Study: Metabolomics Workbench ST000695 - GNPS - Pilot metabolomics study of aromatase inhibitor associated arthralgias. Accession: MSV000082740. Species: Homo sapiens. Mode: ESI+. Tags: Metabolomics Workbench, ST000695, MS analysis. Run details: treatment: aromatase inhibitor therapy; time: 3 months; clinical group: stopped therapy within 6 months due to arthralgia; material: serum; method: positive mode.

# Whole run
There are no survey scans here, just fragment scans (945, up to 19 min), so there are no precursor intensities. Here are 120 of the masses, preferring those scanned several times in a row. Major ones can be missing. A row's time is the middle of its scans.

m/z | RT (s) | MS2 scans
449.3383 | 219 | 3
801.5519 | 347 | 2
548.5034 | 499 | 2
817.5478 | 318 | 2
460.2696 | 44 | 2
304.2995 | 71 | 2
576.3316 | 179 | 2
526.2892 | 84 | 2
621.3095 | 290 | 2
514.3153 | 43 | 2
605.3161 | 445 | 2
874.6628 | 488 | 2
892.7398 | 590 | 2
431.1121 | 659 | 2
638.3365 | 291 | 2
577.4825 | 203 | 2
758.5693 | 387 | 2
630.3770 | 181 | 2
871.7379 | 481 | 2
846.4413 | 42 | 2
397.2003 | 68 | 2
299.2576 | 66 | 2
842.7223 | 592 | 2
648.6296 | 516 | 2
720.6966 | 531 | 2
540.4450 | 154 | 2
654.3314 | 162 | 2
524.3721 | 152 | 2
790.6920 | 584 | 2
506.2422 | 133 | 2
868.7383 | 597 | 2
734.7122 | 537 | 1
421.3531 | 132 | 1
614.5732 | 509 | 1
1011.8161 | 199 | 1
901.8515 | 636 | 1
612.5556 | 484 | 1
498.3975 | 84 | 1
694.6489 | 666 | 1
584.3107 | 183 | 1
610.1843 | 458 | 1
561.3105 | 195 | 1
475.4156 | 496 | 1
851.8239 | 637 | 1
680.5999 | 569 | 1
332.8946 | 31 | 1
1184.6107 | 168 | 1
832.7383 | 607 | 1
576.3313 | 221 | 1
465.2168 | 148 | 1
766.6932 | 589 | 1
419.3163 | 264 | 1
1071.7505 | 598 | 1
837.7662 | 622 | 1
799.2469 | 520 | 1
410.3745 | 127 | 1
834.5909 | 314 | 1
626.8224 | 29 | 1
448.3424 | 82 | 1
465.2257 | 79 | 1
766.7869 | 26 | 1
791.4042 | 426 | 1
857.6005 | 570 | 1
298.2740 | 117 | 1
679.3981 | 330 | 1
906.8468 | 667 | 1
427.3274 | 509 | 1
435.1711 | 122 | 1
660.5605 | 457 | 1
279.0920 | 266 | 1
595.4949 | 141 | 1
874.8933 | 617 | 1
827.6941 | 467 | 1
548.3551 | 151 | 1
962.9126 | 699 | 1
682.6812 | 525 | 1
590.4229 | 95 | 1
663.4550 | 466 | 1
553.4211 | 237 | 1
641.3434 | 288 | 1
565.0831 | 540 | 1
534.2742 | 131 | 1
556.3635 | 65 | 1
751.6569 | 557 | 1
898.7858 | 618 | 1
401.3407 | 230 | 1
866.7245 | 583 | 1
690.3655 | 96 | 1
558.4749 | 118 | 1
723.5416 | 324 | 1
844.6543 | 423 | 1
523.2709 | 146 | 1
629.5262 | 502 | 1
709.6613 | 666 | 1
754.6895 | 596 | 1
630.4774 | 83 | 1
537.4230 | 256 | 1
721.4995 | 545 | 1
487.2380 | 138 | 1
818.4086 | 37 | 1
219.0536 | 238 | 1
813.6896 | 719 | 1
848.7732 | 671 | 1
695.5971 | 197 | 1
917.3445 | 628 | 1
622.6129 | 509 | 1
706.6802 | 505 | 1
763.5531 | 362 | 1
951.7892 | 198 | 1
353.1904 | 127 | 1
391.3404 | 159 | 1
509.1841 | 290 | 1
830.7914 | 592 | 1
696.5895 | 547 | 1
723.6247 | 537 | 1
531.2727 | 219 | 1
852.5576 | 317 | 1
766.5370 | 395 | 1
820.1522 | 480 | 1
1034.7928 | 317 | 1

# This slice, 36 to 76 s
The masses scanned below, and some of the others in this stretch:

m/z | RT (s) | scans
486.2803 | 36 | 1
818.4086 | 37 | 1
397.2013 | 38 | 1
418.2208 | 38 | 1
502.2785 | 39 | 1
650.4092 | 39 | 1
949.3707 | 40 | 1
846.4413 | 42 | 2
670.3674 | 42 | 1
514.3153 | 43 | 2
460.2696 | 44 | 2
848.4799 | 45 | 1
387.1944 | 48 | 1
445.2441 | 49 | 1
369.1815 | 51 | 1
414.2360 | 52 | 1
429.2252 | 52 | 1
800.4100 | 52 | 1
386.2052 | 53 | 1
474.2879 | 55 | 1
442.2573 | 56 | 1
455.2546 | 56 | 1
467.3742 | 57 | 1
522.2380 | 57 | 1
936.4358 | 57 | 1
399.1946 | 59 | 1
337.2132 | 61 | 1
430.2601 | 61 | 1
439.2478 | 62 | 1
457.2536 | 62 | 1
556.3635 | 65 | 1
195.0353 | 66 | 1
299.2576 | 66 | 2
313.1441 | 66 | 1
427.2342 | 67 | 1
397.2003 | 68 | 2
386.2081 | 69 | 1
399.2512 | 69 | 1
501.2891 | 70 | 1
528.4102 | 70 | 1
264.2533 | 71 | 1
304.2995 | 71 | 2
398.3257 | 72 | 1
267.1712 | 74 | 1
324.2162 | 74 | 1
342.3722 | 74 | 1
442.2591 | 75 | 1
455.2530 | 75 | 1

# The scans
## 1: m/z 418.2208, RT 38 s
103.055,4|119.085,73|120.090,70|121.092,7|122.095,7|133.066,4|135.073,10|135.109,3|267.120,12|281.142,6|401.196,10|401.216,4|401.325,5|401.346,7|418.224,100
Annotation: Mass differences fit NH3 to 401.196. Fragments with one fitting formula: 119.085 C9H11+. Tentative formulas, best first: C21H33NNaO6+ 0.12. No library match.

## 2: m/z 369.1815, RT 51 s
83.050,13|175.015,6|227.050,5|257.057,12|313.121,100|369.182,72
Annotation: Best ion formula, uncertain: C21H25N2O4+. This scan alone may not settle the call.

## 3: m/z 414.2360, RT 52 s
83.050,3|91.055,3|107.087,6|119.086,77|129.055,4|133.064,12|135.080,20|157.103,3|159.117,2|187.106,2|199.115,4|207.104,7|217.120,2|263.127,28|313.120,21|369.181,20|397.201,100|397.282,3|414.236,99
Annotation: Mass differences fit C2H7N to 369.181. Fragments with one fitting formula: 119.086 C9H11+. Formula: undetermined. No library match.

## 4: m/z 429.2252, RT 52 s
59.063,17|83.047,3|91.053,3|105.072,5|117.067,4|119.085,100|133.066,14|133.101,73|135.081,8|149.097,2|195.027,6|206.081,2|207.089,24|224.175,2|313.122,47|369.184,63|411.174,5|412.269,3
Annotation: Best ion formula, uncertain: C25H33O6+. This scan alone may not settle the call.
Assigned peaks:
313.122 C22H17O2+
135.081 C9H11O+
133.101 C10H13+
119.085 C9H11+

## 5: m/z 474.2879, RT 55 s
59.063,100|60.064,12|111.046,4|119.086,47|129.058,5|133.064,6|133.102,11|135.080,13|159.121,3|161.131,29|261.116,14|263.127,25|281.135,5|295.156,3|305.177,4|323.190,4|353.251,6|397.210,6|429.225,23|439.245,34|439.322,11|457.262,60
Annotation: Mass differences fit NH3 to 457.262. Fragments with one fitting formula: 133.102 C10H13+, 119.086 C9H11+. Formula: undetermined. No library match.

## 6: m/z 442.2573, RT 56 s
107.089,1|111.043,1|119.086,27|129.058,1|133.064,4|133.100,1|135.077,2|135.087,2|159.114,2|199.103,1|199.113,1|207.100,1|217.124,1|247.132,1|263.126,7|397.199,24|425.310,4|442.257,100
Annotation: Best ion formula, uncertain: C26H36NO5+.
Assigned peaks:
442.257 C26H36NO5+ (precursor)
397.199 C24H29O5+ loss of C2H7N
247.132 C15H19O3+ loss of C11H17NO2
133.100 C10H13+
119.086 C9H11+

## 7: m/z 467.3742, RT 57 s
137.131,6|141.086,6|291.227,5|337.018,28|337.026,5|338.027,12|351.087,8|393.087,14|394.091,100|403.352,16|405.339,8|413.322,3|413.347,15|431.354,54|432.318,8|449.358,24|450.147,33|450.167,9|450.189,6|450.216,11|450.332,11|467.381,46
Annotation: Best ion formula, uncertain: C28H51O5+. This scan alone may not settle the call.

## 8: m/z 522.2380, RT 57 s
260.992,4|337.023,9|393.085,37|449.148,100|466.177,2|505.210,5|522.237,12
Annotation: Tentative formulas, best first: C23H40NO10S+ 0.39. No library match.

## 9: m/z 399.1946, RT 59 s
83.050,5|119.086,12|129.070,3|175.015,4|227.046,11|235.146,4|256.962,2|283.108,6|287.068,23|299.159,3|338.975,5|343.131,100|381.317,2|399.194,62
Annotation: Fragments with one fitting formula: 119.086 C9H11+, 83.050 C5H7O+. Formula: undetermined. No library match.

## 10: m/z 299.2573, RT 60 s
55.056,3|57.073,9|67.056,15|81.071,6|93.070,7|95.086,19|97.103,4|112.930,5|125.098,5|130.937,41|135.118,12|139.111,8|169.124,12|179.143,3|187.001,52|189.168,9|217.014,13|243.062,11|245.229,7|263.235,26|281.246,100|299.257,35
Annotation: Ion formula C18H35O3+; adduct and structure open. This scan alone may not settle the call.

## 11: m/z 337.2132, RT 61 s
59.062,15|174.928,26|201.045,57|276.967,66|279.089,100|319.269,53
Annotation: Best ion formula, uncertain: C18H34KO3+. This ion alone may not settle the call.

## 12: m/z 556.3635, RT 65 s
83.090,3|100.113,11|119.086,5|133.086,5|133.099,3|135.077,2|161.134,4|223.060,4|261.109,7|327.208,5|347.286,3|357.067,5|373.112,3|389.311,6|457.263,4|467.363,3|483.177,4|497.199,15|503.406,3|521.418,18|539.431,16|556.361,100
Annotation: Best ion formula, uncertain: C33H50NO6+. The call may need more than this one scan.

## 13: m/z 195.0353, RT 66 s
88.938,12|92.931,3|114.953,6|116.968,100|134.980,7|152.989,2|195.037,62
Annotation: Reads as inorganic or metal-containing ion.

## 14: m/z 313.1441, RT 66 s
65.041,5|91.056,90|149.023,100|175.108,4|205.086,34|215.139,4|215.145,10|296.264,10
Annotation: Likely Benzyl butyl phthalate, CCCCOC(=O)c1ccccc1C(=O)OCc1ccccc1 or a close isomer (C19H20O4, [M+H]+). Class: Benzene and substituted derivatives. This scan alone may not settle the call.
Assigned peaks:
205.086 C12H13O3+ loss of C7H8O
149.023 C8H5O3+ loss of C11H16O

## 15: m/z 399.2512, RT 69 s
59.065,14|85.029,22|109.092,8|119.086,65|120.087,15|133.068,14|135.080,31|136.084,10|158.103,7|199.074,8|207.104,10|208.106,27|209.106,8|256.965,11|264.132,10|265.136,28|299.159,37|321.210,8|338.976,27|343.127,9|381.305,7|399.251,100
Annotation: Best ion formula, uncertain: C18H40O7P+. This scan alone may not settle the call.

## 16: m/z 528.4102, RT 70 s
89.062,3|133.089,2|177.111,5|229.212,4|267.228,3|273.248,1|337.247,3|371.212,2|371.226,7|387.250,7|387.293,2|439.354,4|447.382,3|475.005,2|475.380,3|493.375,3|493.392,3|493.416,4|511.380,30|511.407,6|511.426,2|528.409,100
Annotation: Best ion formula, uncertain: C26H58NO9+. This scan alone may not settle the call.

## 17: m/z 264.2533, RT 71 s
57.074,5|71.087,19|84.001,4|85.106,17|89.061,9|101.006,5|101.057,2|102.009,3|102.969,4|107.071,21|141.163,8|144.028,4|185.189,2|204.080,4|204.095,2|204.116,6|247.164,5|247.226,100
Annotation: Best ion formula, uncertain: C14H34NO3+. This ion alone may not settle the call.
Assigned peaks:
247.226 C14H31O3+ loss of NH3
107.071 C4H11O3+ loss of C10H23N
71.087 C5H11+

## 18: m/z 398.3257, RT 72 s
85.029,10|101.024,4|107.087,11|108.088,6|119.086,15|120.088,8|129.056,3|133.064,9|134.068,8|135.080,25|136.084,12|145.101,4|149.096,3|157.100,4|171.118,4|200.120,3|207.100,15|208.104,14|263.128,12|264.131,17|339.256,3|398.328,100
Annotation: Best ion formula, uncertain: C23H44NO4+.

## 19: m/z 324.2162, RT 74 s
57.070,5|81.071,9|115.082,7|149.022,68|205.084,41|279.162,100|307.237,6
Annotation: Ion formula C18H30NO4+; adduct and structure open. This scan alone may not settle the call. Some main peaks are unassigned, so the spectrum may be mixed.

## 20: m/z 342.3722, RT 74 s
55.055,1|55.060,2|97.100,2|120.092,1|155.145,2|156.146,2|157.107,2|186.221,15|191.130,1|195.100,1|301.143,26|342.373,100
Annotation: Best ion formula, uncertain: C22H48NO+. The call may need more than this one scan.

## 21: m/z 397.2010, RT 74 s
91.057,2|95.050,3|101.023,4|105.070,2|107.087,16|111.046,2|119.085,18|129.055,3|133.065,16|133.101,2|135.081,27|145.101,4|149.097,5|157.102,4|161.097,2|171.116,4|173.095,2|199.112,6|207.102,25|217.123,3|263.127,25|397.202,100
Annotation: Best ion formula, uncertain: C24H29O5+.
Assigned peaks:
397.202 C24H29O5+ (precursor)
263.127 C15H19O4+ loss of C9H10O
217.123 C14H17O2+ loss of C10H12O3
207.102 C12H15O3+ loss of C12H14O2
199.112 C14H15O+ loss of C10H14O4
171.116 C13H15+
157.102 C12H13+
149.097 C10H13O+
145.101 C11H13+
135.081 C9H11O+
133.101 C10H13+
133.065 C9H9O+
129.055 C6H9O3+
119.085 C9H11+
107.087 C8H11+
105.070 C8H9+
101.023 C4H5O3+
95.050 C6H7O+
Candidates for C24H30O6 [M+H-H2O]+, with the chance of each:
Dimethyldibenzylidene sorbitol, Cc1ccc(C2OC3COC(c4ccc(C)c(C)c4)OC3C(C(O)CO)O2)cc1C 0.10
Cc1cc(C)cc(C2OC3COC(c4cc(C)cc(C)c4)OC3C(C(O)CO)O2)c1 0.03
other 0.87

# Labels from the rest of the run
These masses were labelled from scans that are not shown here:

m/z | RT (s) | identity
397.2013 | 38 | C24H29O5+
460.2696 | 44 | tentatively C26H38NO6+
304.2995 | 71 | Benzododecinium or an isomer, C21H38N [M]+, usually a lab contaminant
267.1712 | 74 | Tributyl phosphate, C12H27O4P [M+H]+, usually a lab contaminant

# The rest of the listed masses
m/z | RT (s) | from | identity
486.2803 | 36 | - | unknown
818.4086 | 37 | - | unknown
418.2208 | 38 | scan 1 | unknown
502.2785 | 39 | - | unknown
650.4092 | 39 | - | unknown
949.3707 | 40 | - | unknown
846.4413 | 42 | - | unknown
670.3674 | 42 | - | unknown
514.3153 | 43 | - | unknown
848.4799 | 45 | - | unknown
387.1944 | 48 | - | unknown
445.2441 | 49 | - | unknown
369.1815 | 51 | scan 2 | tentatively C21H25N2O4+
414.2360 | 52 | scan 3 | unknown
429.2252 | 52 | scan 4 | tentatively C25H33O6+
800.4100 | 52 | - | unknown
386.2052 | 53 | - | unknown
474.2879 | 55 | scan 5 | unknown
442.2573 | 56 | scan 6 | tentatively C26H36NO5+
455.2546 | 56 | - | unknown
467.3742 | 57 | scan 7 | tentatively C28H51O5+
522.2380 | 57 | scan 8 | unknown
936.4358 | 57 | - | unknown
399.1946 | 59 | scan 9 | unknown
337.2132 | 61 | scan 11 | tentatively C18H34KO3+
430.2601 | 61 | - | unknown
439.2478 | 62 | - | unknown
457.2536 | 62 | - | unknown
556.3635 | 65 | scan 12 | tentatively C33H50NO6+
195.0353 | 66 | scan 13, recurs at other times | probably an inorganic or metal-containing ion (perhaps background, or a peak's tail)
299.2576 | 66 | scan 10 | probably C18H35O3+
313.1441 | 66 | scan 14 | likely Benzyl butyl phthalate or an isomer, C19H20O4 [M+H]+, usually a lab contaminant
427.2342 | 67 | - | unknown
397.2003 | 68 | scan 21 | tentatively C24H29O5+
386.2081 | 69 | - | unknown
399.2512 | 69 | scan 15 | tentatively C18H40O7P+
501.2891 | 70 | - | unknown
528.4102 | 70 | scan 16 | tentatively C26H58NO9+
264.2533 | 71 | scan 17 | tentatively C14H34NO3+
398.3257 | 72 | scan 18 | tentatively C23H44NO4+
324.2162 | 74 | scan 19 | probably C18H30NO4+ (the spectrum may be mixed)
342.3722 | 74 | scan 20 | tentatively C22H48NO+
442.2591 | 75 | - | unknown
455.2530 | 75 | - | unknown